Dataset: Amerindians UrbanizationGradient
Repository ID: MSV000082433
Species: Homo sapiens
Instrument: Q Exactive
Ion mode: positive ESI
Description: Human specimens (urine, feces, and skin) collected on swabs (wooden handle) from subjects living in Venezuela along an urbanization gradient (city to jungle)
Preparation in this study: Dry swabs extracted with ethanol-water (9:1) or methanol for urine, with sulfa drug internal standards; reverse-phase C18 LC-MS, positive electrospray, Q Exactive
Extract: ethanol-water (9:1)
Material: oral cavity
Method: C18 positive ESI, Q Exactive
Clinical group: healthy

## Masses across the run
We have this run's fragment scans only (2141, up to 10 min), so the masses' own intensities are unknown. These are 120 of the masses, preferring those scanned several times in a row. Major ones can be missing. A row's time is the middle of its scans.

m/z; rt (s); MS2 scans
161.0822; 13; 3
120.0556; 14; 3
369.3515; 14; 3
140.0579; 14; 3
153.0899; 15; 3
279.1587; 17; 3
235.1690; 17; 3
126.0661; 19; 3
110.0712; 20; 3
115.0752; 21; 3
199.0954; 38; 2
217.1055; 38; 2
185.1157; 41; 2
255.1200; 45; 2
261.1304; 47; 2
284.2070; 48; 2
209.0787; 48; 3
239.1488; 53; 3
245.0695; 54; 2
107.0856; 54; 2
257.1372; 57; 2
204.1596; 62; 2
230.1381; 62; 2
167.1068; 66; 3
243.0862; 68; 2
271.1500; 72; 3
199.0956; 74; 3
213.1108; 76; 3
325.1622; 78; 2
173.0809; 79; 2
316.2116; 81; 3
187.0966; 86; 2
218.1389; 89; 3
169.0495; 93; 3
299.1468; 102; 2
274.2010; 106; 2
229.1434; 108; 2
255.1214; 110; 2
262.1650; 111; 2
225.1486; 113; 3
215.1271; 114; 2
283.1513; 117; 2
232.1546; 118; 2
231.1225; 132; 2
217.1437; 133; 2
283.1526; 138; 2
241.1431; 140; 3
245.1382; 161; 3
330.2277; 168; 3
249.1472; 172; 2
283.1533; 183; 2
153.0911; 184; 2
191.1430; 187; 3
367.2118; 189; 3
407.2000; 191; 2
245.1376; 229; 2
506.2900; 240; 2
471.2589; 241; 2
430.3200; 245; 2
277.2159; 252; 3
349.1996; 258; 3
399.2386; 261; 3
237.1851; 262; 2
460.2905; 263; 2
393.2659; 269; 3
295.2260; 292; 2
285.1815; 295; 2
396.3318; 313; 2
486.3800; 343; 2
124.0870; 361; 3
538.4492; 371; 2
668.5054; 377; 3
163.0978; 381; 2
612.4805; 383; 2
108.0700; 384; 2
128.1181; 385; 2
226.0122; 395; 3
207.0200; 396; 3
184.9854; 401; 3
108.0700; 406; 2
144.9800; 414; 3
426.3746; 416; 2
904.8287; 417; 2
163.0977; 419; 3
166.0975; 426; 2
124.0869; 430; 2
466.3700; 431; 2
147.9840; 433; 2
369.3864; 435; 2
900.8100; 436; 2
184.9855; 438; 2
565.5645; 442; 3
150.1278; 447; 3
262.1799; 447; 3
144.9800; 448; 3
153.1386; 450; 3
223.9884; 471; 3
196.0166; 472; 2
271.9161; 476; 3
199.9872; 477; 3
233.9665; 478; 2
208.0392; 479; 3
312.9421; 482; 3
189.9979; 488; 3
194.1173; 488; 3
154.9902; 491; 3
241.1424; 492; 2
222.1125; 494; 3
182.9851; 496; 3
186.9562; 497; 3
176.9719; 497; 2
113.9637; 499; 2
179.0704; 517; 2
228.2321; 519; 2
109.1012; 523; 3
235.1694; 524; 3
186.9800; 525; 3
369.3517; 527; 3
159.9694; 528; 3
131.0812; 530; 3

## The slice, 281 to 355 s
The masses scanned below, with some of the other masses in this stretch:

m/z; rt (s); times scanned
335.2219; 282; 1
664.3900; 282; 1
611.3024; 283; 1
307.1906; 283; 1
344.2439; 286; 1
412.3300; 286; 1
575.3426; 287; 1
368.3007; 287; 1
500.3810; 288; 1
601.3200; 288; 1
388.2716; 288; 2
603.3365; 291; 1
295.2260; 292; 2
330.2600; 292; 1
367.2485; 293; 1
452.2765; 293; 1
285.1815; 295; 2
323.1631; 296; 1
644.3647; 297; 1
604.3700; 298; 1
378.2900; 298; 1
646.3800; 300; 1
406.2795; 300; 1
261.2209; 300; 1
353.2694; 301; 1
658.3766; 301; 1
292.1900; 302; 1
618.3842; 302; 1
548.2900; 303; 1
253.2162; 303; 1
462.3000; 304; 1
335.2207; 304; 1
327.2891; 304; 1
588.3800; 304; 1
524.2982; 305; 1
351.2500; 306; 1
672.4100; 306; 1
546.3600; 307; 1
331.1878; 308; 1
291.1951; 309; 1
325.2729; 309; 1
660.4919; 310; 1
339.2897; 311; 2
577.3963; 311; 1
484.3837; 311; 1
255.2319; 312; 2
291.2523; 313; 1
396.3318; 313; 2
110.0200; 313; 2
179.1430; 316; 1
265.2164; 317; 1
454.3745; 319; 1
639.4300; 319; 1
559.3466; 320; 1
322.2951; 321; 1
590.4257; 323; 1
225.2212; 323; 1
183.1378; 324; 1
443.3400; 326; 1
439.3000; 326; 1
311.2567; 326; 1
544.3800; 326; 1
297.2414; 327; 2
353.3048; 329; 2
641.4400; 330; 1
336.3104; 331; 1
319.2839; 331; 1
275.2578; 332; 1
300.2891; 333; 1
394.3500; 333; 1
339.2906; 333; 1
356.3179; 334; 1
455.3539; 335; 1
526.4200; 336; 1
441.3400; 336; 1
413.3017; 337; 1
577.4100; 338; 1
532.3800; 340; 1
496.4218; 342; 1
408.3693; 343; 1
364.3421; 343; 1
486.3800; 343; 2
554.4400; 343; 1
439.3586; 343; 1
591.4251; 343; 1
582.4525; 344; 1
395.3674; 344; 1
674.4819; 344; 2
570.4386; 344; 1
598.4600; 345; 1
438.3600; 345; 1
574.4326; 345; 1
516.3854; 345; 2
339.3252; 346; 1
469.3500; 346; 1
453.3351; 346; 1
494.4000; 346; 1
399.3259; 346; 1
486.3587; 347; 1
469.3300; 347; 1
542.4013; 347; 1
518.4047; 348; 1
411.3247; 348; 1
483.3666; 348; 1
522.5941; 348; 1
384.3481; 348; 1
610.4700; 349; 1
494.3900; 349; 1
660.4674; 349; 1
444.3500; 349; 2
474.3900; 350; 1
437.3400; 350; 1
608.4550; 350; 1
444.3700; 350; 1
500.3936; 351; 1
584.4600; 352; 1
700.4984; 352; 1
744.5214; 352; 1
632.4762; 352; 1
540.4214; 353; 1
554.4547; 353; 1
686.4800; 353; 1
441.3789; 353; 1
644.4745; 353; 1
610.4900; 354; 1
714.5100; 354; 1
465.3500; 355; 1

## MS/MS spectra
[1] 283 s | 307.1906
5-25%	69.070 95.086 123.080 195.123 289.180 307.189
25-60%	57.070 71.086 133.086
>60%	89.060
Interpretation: The ion is C18H27O4+. (p = 0.95).
Assigned peaks:
m/z 57.070 C4H9+
m/z 69.070 C5H9+
m/z 71.086 C5H11+
m/z 95.086 C7H11+
m/z 289.180 C18H25O3+ loss of H2O
m/z 307.189 precursor

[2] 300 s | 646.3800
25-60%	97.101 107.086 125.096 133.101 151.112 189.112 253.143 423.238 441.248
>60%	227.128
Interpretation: Tentative composition C32H56NO12+. This ion alone may not settle the call. (p = 0.52).
Assigned peaks:
m/z 97.101 C7H13+
m/z 107.086 C8H11+
m/z 151.112 C10H15O+
m/z 189.112 C9H17O4+
m/z 227.128 C12H19O4+
m/z 253.143 C14H21O4+
m/z 423.238 C23H35O7+
m/z 441.248 C23H37O8+

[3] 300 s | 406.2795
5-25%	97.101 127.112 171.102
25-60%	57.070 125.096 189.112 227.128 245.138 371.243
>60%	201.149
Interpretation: Tentative composition C20H40NO7+.
Assigned peaks:
m/z 57.070 C4H9+
m/z 97.101 C7H13+
m/z 127.112 C8H15O+
m/z 171.102 C9H15O3+
m/z 189.112 C9H17O4+
m/z 201.149 C11H21O3+
m/z 245.138 C12H21O5+ loss of C8H19NO2
m/z 371.243 C20H35O6+ loss of H2O + NH3

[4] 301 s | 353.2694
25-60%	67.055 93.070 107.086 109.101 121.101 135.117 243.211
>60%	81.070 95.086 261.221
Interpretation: Tentatively the lipid MG 18:3 (C21H36O4, [M+H]+). (p = 0.57).
Assigned peaks:
m/z 67.055 C5H7+
m/z 81.070 C6H9+
m/z 93.070 C7H9+
m/z 95.086 C7H11+
m/z 107.086 C8H11+
m/z 109.101 C8H13+
m/z 135.117 C10H15+
m/z 243.211 C18H27+
m/z 261.221 C18H29O+ loss of C3H8O3

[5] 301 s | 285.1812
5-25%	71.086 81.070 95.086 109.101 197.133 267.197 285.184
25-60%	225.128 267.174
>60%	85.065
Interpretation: Small ions: 109.101 C8H13+, 95.086 C7H11+, 81.070 C6H9+, 71.086 C5H11+.

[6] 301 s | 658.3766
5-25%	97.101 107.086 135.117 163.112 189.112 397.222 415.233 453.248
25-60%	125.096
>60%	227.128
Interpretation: Small ions: 135.117 C10H15+, 107.086 C8H11+, 97.101 C7H13+. Candidate ion formulas, none certain: C33H56NO12+, score 0.14.

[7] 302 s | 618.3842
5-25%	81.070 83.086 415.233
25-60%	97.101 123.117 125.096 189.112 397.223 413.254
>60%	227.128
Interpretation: Tentative composition C31H56NO11+.
Assigned peaks:
m/z 81.070 C6H9+
m/z 83.086 C6H11+
m/z 97.101 C7H13+
m/z 123.117 C9H15+
m/z 189.112 C9H17O4+
m/z 227.128 C12H19O4+
m/z 397.223 C21H33O7+
m/z 413.254 C22H37O7+
m/z 415.233 C21H35O8+

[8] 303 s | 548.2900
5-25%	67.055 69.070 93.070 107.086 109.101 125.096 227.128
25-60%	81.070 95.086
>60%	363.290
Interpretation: Small ions: 109.101 C8H13+, 107.086 C8H11+, 95.086 C7H11+, 93.070 C7H9+, 81.070 C6H9+, 69.070 C5H9+, 67.055 C5H7+. Candidate ion formulas, none certain: C26H46NO9S+, score 0.20.

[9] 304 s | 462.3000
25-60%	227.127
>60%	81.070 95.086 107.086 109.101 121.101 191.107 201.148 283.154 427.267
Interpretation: Small ions: 109.101 C8H13+, 107.086 C8H11+, 95.086 C7H11+, 81.070 C6H9+.

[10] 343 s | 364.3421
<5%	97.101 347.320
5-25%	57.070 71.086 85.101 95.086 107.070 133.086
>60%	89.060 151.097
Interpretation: Tentatively 2-[2-(2-tetradecoxyethoxy)ethoxy]ethanol, CCCCCCCCCCCCCCOCCOCCOCCO or a related isomer (C20H42O4, [M+NH4]+). (p = 0.59). Class: Organooxygen compounds.
Assigned peaks:
m/z 57.070 C4H9+
m/z 71.086 C5H11+
m/z 85.101 C6H13+
m/z 95.086 C7H11+
m/z 107.070 C4H11O3+
m/z 151.097 C6H15O4+

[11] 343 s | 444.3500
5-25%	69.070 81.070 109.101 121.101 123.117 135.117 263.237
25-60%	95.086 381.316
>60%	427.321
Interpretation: Small ions: 135.117 C10H15+, 123.117 C9H15+, 109.101 C8H13+, 95.086 C7H11+, 81.070 C6H9+, 69.070 C5H9+.

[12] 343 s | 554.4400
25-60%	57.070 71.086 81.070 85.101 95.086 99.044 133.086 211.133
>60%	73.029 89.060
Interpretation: Likely formula C32H56O6 ([M+NH4]+, ion C32H60NO6+). A better scan would help confirm this. (p = 0.75).
Assigned peaks:
m/z 57.070 C4H9+
m/z 71.086 C5H11+
m/z 73.029 C3H5O2+
m/z 81.070 C6H9+
m/z 85.101 C6H13+
m/z 95.086 C7H11+
m/z 99.044 C5H7O2+
m/z 211.133 C12H19O3+

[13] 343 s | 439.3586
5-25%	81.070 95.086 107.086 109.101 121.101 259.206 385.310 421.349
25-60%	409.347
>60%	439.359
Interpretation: Tentative composition C30H47O2+. A better scan would help confirm this. (p = 0.81).
Assigned peaks:
m/z 81.070 C6H9+
m/z 95.086 C7H11+
m/z 107.086 C8H11+
m/z 109.101 C8H13+
m/z 259.206 C18H27O+ loss of C12H20O
m/z 385.310 C26H41O2+ loss of C4H6
m/z 409.347 C29H45O+ loss of CH2O
m/z 421.349 C30H45O+ loss of H2O
m/z 439.359 precursor

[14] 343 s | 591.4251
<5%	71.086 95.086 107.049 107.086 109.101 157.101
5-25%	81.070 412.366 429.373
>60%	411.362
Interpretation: Tentatively CCC(CCC(C)C1CCC2C3C(=O)C=C4CC(OC5OC(CO)C(O)C(O)C5O)CCC4(C)C3CCC12C)C(C)C or a related isomer (C35H58O7, [M+H]+). (p = 0.67).
Assigned peaks:
m/z 81.070 C6H9+
m/z 95.086 C7H11+
m/z 411.362 C29H47O+ loss of C6H12O6
m/z 429.373 C29H49O2+ loss of C6H10O5

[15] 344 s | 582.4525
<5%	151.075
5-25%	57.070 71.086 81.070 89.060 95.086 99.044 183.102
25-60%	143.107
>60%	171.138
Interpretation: Candidate ion formulas, none certain: C37H60NO4+, score 0.63. If C37H60NO4+: assigned product ions: 183.102 C10H15O3+, 171.138 C10H19O2+, 151.075 C9H11O2+, 143.107 C8H15O2+, 99.044 C5H7O2+, 95.086 C7H11+, 81.070 C6H9+, 71.086 C5H11+, 57.070 C4H9+.

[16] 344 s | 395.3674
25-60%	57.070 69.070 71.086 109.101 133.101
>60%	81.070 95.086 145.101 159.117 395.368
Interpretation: Likely formula C29H50O2 ([M+H-2H2O]+, ion C29H47+). (p = 0.85). Class: Steroids and steroid derivatives.
Assigned peaks:
m/z 57.070 C4H9+
m/z 69.070 C5H9+
m/z 71.086 C5H11+
m/z 81.070 C6H9+
m/z 95.086 C7H11+
m/z 109.101 C8H13+
m/z 145.101 C11H13+
m/z 159.117 C12H15+
m/z 395.368 precursor

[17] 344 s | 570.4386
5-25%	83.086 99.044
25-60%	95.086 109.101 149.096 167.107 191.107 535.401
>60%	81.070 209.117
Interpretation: Precursor loses H2O + NH3 to 535.401. Small ions: 109.101 C8H13+, 95.086 C7H11+, 83.086 C6H11+, 81.070 C6H9+. Candidate ion formulas, none certain: C32H60NO7+, score 0.30.

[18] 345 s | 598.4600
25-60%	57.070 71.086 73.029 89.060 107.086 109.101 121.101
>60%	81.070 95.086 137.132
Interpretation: Small ions: 137.132 C10H17+, 109.101 C8H13+, 107.086 C8H11+, 95.086 C7H11+, 89.060 C4H9O2+, 81.070 C6H9+, 73.029 C3H5O2+, 71.086 C5H11+, 57.070 C4H9+. Often a marker: 89.060 (polyethylene glycol unit); isomers are possible.

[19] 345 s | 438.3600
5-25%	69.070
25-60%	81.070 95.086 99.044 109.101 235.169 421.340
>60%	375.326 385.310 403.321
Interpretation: Likely formula C26H44O4 ([M+NH4]+, ion C26H48NO4+). A better scan would help confirm this. (p = 0.83).
Assigned peaks:
m/z 69.070 C5H9+
m/z 81.070 C6H9+
m/z 95.086 C7H11+
m/z 99.044 C5H7O2+
m/z 109.101 C8H13+
m/z 235.169 C15H23O2+
m/z 375.326 C25H43O2+ loss of CH5NO2
m/z 385.310 C26H41O2+ loss of 2 H2O + NH3
m/z 403.321 C26H43O3+ loss of H2O + NH3

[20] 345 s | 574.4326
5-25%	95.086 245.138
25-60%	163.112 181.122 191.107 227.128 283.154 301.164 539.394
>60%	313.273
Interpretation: Tentative composition C31H60NO8+.
Assigned peaks:
m/z 95.086 C7H11+
m/z 163.112 C11H15O+
m/z 181.122 C11H17O2+
m/z 191.107 C12H15O2+
m/z 227.128 C12H19O4+
m/z 245.138 C12H21O5+
m/z 283.154 C15H23O5+
m/z 301.164 C15H25O6+
m/z 313.273 C19H37O3+
m/z 539.394 C31H55O7+ loss of H2O + NH3

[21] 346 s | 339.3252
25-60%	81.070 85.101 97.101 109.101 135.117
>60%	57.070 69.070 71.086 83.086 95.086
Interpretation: Likely formula C22H44O3 ([M+H-H2O]+, ion C22H43O2+). (p = 0.83). Class: Fatty Acyls.
Assigned peaks:
m/z 57.070 C4H9+
m/z 69.070 C5H9+
m/z 71.086 C5H11+
m/z 81.070 C6H9+
m/z 83.086 C6H11+
m/z 85.101 C6H13+
m/z 95.086 C7H11+
m/z 97.101 C7H13+
m/z 109.101 C8H13+
m/z 135.117 C10H15+

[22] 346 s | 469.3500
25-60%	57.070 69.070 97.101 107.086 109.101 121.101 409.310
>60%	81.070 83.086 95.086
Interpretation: Tentative composition C27H49O6+. A better scan would help confirm this. (p = 0.80).
Assigned peaks:
m/z 57.070 C4H9+
m/z 69.070 C5H9+
m/z 81.070 C6H9+
m/z 83.086 C6H11+
m/z 95.086 C7H11+
m/z 97.101 C7H13+
m/z 107.086 C8H11+
m/z 109.101 C8H13+

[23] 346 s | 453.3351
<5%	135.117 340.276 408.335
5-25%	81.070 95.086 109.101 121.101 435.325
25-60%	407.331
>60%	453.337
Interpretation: Tentative composition C28H46NaO3+. This ion alone may not settle the call. (p = 0.86).
Assigned peaks:
m/z 81.070 C6H9+
m/z 95.086 C7H11+
m/z 109.101 C8H13+
m/z 135.117 C10H15+
m/z 340.276 C24H36O+•
m/z 407.331 C27H44NaO+ loss of CH2O2
m/z 435.325 C28H44NaO2+ loss of H2O
m/z 453.337 precursor

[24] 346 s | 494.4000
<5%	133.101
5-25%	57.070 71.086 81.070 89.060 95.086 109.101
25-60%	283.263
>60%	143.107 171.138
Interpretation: Candidate ion formulas, none certain: C33H52NO2+, score 0.78. If C33H52NO2+: fragment formulas: 283.263 C18H35O2+, 171.138 C10H19O2+, 143.107 C8H15O2+, 109.101 C8H13+, 95.086 C7H11+, 81.070 C6H9+, 71.086 C5H11+, 57.070 C4H9+.

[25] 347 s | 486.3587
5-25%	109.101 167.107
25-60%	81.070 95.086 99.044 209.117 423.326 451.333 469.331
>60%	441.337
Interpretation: Precursor loses NH3 to 469.331, CH3NO to 441.337. Candidate ion formulas, none certain: C30H48NO4+, score 0.90. If C30H48NO4+: assigned product ions: 469.331 C30H45O4+, 441.337 C29H45O3+, 423.326 C29H43O2+, 209.117 C12H17O3+, 167.107 C10H15O2+, 109.101 C8H13+, 99.044 C5H7O2+, 95.086 C7H11+, 81.070 C6H9+.

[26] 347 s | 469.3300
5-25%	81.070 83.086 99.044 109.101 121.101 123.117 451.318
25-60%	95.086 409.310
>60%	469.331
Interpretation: Likely formula C28H46O4 ([M+Na]+, ion C28H46NaO4+). (p = 0.77).
Assigned peaks:
m/z 81.070 C6H9+
m/z 83.086 C6H11+
m/z 95.086 C7H11+
m/z 99.044 C5H7O2+
m/z 109.101 C8H13+
m/z 123.117 C9H15+
m/z 451.318 C28H44NaO3+ loss of H2O
m/z 469.331 precursor

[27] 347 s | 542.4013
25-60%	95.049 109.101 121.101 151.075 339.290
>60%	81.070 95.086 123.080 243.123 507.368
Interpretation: Small ions: 109.101 C8H13+, 95.086 C7H11+, 81.070 C6H9+.

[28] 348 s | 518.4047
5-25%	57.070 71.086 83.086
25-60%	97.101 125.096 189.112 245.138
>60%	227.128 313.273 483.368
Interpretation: Tentative composition C28H56NO7+.
Assigned peaks:
m/z 57.070 C4H9+
m/z 71.086 C5H11+
m/z 83.086 C6H11+
m/z 97.101 C7H13+
m/z 189.112 C9H17O4+
m/z 227.128 C12H19O4+
m/z 245.138 C12H21O5+
m/z 313.273 C19H37O3+
m/z 483.368 C28H51O6+ loss of H2O + NH3

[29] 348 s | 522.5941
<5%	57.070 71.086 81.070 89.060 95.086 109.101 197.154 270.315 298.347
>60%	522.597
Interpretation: Tentative composition C36H76N+. A better scan would help confirm this.

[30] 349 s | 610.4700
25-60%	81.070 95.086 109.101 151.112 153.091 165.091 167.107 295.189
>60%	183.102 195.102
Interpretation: Tentative composition C35H64NO7+. (p = 0.54).
Ranked candidates for C35H60O7 [M+NH4]+:
CCCCCCCCCCCCC(O)C1CCC(C(O)CCCCC(=O)CC2CCCC(CC3=CC(C)OC3=O)O2)O1: 20%
CCCCCCCCC(O)C1CCC(C2CCC(C(O)CCCCC(=O)CCCCCCCC3=CC(C)OC3=O)O2)O1: 5%
something else: 75%
Assigned peaks:
m/z 81.070 C6H9+
m/z 95.086 C7H11+
m/z 109.101 C8H13+
m/z 151.112 C10H15O+
m/z 153.091 C9H13O2+
m/z 165.091 C10H13O2+
m/z 167.107 C10H15O2+
m/z 183.102 C10H15O3+
m/z 195.102 C11H15O3+
m/z 295.189 C17H27O4+

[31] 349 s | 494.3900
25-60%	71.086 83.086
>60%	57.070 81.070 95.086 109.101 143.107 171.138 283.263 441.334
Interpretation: Small ions: 109.101 C8H13+, 95.086 C7H11+, 83.086 C6H11+, 81.070 C6H9+, 71.086 C5H11+, 57.070 C4H9+.

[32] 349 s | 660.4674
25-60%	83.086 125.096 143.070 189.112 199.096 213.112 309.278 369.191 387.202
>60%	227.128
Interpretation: Tentative composition C35H66NO10+.
Assigned peaks:
m/z 83.086 C6H11+
m/z 143.070 C7H11O3+
m/z 189.112 C9H17O4+
m/z 199.096 C10H15O4+
m/z 213.112 C11H17O4+
m/z 227.128 C12H19O4+
m/z 309.278 C20H37O2+
m/z 387.202 C19H31O8+

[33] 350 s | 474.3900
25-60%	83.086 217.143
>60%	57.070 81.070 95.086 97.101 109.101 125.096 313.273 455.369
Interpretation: Small ions: 109.101 C8H13+, 97.101 C7H13+, 95.086 C7H11+, 83.086 C6H11+, 81.070 C6H9+, 57.070 C4H9+. Candidate ion formulas, none certain: C25H52N3O5+, score 0.17.

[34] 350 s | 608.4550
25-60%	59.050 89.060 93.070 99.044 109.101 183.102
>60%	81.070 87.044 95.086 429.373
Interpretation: Likely formula C35H58O7 ([M+NH4]+, ion C35H62NO7+). (p = 0.89). Class: Steroids and steroid derivatives. A better scan would help confirm this.
Assigned peaks:
m/z 59.050 C3H7O+
m/z 81.070 C6H9+
m/z 87.044 C4H7O2+
m/z 93.070 C7H9+
m/z 95.086 C7H11+
m/z 99.044 C5H7O2+
m/z 109.101 C8H13+
m/z 183.102 C10H15O3+
m/z 429.373 C29H49O2+ loss of C6H13NO5

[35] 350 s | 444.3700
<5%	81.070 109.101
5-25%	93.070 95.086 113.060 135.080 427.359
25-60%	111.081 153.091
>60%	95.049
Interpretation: Tentative composition C25H50NO5+. (p = 0.69).
Assigned peaks:
m/z 81.070 C6H9+
m/z 93.070 C7H9+
m/z 95.049 C6H7O+
m/z 95.086 C7H11+
m/z 109.101 C8H13+
m/z 111.081 C7H11O+
m/z 113.060 C6H9O2+
m/z 153.091 C9H13O2+

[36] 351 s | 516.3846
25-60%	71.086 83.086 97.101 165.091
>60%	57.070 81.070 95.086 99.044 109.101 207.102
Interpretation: Small ions: 109.101 C8H13+, 97.101 C7H13+, 95.086 C7H11+, 83.086 C6H11+, 81.070 C6H9+, 71.086 C5H11+, 57.070 C4H9+. Candidate ion formulas, none certain: C35H50NO2+, score 0.46.

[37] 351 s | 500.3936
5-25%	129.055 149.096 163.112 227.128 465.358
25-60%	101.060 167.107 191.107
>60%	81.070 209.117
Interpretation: Tentative composition C28H54NO6+. A better scan would help confirm this. (p = 0.79).
Assigned peaks:
m/z 81.070 C6H9+
m/z 101.060 C5H9O2+
m/z 129.055 C6H9O3+
m/z 149.096 C10H13O+
m/z 163.112 C11H15O+
m/z 167.107 C10H15O2+
m/z 191.107 C12H15O2+
m/z 209.117 C12H17O3+
m/z 227.128 C12H19O4+
m/z 465.358 C28H49O5+ loss of H2O + NH3

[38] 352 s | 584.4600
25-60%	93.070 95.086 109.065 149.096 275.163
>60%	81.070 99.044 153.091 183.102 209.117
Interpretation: Small ions: 95.086 C7H11+, 93.070 C7H9+, 81.070 C6H9+.

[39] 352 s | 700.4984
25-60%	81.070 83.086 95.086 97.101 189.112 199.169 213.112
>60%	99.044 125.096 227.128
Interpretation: Tentative composition C38H70NO10+.
Assigned peaks:
m/z 81.070 C6H9+
m/z 83.086 C6H11+
m/z 95.086 C7H11+
m/z 97.101 C7H13+
m/z 99.044 C5H7O2+
m/z 189.112 C9H17O4+
m/z 199.169 C12H23O2+
m/z 213.112 C11H17O4+
m/z 227.128 C12H19O4+

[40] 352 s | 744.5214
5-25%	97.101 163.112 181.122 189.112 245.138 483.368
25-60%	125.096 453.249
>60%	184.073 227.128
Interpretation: Small ions: 97.101 C7H13+. Candidate ion formulas, none certain: C40H75NO9P+, score 0.11; C47H70NO6+, score 0.08.

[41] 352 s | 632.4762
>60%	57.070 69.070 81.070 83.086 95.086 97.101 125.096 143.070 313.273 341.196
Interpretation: Tentative composition C34H66NO9+.
Assigned peaks:
m/z 57.070 C4H9+
m/z 69.070 C5H9+
m/z 81.070 C6H9+
m/z 83.086 C6H11+
m/z 95.086 C7H11+
m/z 97.101 C7H13+
m/z 143.070 C7H11O3+
m/z 313.273 C19H37O3+
m/z 341.196 C18H29O6+

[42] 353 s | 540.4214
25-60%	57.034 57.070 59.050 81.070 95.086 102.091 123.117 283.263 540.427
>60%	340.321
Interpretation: Small ions: 123.117 C9H15+, 95.086 C7H11+, 81.070 C6H9+, 59.050 C3H7O+, 57.070 C4H9+, 57.034 C3H5O+.

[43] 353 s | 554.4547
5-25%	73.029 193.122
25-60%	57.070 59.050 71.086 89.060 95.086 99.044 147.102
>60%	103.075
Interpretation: Small ions: 95.086 C7H11+, 89.060 C4H9O2+, 73.029 C3H5O2+, 71.086 C5H11+, 59.050 C3H7O+, 57.070 C4H9+. Often a marker: 89.060 (polyethylene glycol unit); isomers are possible.

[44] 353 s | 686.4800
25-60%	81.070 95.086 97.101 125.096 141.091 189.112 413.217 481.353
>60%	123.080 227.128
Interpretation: Tentative composition C37H68NO10+.
Assigned peaks:
m/z 81.070 C6H9+
m/z 95.086 C7H11+
m/z 97.101 C7H13+
m/z 141.091 C8H13O2+
m/z 189.112 C9H17O4+
m/z 227.128 C12H19O4+
m/z 413.217 C21H33O8+
m/z 481.353 C28H49O6+

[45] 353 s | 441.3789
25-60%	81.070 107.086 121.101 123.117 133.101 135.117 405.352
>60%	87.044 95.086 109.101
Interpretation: Small ions: 135.117 C10H15+, 123.117 C9H15+, 109.101 C8H13+, 107.086 C8H11+, 95.086 C7H11+, 87.044 C4H7O2+, 81.070 C6H9+. Candidate ion formulas, none certain: C24H49N4O3+, score 0.22.

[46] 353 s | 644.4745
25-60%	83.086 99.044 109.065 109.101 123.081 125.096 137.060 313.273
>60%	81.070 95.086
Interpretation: Likely formula C35H62O9 ([M+NH4]+, ion C35H66NO9+). A better scan would help confirm this. (p = 0.71).
Assigned peaks:
m/z 81.070 C6H9+
m/z 83.086 C6H11+
m/z 95.086 C7H11+
m/z 99.044 C5H7O2+
m/z 109.065 C7H9O+
m/z 109.101 C8H13+
m/z 137.060 C8H9O2+
m/z 313.273 C19H37O3+

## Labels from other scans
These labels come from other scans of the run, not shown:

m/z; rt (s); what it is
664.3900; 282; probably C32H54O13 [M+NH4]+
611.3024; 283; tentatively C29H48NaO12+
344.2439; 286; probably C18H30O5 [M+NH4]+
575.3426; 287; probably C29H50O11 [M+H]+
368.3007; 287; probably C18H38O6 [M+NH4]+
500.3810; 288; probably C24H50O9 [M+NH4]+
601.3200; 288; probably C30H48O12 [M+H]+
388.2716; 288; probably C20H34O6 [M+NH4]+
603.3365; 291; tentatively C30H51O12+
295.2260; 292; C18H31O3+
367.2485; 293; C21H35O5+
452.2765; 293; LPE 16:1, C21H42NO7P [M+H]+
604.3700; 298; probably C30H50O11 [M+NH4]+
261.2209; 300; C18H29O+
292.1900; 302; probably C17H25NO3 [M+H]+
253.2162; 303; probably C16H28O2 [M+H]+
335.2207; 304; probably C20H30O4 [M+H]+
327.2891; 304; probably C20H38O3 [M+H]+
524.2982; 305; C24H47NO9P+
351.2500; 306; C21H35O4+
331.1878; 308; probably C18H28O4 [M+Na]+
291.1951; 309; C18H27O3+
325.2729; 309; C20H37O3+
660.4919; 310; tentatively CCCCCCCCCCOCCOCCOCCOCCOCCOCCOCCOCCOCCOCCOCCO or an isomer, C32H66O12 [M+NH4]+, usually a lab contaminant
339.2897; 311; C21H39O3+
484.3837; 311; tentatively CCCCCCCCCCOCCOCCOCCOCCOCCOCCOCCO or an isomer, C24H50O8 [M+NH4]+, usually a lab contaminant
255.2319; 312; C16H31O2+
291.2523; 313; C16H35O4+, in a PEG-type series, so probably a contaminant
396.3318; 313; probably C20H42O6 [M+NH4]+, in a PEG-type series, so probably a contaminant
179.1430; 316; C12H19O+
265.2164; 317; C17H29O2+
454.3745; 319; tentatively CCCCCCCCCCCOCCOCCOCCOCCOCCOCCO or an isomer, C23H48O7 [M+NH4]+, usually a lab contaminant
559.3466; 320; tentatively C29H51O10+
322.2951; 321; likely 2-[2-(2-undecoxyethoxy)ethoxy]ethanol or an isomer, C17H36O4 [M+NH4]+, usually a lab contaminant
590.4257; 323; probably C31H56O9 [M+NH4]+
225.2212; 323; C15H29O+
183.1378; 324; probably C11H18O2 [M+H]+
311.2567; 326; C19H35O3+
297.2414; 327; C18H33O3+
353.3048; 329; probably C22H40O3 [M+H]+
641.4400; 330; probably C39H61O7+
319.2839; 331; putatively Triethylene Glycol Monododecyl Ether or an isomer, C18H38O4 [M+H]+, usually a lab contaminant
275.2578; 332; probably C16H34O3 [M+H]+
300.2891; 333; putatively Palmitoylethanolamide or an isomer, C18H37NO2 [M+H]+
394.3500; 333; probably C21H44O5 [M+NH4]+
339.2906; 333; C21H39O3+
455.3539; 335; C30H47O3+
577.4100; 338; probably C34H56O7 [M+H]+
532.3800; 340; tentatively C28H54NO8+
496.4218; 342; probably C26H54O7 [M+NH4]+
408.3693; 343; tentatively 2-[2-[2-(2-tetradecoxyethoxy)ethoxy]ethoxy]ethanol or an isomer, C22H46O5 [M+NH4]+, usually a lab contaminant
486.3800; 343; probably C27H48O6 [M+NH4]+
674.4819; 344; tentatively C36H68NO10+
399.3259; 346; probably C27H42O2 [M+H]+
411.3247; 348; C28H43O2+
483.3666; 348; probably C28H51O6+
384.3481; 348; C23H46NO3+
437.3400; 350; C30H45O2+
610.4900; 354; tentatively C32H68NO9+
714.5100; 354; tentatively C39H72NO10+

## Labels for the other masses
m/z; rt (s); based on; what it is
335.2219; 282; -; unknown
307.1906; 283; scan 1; C18H27O4+
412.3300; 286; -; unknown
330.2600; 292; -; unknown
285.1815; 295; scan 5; unknown
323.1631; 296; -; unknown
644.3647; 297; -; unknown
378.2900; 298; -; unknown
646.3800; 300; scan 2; tentatively C32H56NO12+
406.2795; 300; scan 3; tentatively C20H40NO7+
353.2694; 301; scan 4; tentatively MG 18:3, C21H36O4 [M+H]+
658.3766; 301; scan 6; unknown
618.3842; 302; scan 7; tentatively C31H56NO11+
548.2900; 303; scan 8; unknown
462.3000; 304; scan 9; unknown
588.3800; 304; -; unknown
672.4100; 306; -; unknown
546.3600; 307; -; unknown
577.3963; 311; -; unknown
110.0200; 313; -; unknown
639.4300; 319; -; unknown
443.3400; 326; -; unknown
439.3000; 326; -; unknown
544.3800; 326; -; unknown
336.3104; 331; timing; probably [M+NH4]+ of the molecule that gives 319.2839 (putatively Triethylene Glycol Monododecyl Ether or an isomer), usually a lab contaminant
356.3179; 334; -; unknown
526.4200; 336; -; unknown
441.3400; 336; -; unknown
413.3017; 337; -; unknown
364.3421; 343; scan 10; tentatively 2-[2-(2-tetradecoxyethoxy)ethoxy]ethanol or an isomer, C20H42O4 [M+NH4]+, usually a lab contaminant
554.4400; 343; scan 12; probably C32H56O6 [M+NH4]+
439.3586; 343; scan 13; tentatively C30H47O2+
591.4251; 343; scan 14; tentatively CCC(CCC(C)C1CCC2C3C(=O)C=C4CC(OC5OC(CO)C(O)C(O)C5O)CCC4(C)C3CCC12C)C(C)C or an isomer, C35H58O7 [M+H]+
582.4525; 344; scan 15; unknown
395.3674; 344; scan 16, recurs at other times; probably C29H50O2 [M+H-2H2O]+ (perhaps background, or a peak's tail)
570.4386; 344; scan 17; unknown
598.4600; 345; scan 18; unknown
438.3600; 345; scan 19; probably C26H44O4 [M+NH4]+
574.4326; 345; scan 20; tentatively C31H60NO8+
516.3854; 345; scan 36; unknown
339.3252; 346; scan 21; probably C22H44O3 [M+H-H2O]+
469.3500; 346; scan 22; tentatively C27H49O6+
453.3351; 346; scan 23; tentatively C28H46NaO3+
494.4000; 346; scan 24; unknown
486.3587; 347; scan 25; unknown
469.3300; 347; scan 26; probably C28H46O4 [M+Na]+
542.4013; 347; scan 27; unknown
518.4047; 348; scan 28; tentatively C28H56NO7+
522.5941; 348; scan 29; tentatively C36H76N+
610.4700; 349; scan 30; tentatively C35H64NO7+
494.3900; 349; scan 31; unknown
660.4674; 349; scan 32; tentatively C35H66NO10+
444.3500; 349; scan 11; unknown
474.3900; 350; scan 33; unknown
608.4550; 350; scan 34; probably C35H58O7 [M+NH4]+
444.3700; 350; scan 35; tentatively C25H50NO5+
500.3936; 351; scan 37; tentatively C28H54NO6+
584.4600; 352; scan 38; unknown
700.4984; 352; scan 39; tentatively C38H70NO10+
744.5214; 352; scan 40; unknown
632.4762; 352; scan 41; tentatively C34H66NO9+
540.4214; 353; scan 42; unknown
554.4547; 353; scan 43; unknown
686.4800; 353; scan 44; tentatively C37H68NO10+
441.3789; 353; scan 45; unknown
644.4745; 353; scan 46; probably C35H62O9 [M+NH4]+
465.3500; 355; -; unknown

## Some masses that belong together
- At 331 s, 2 masses probably come from one molecule, putatively Triethylene Glycol Monododecyl Ether or an isomer (C18H38O4), usually a lab contaminant: 319.2839 [M+H]+ and 336.3104 [M+NH4]+.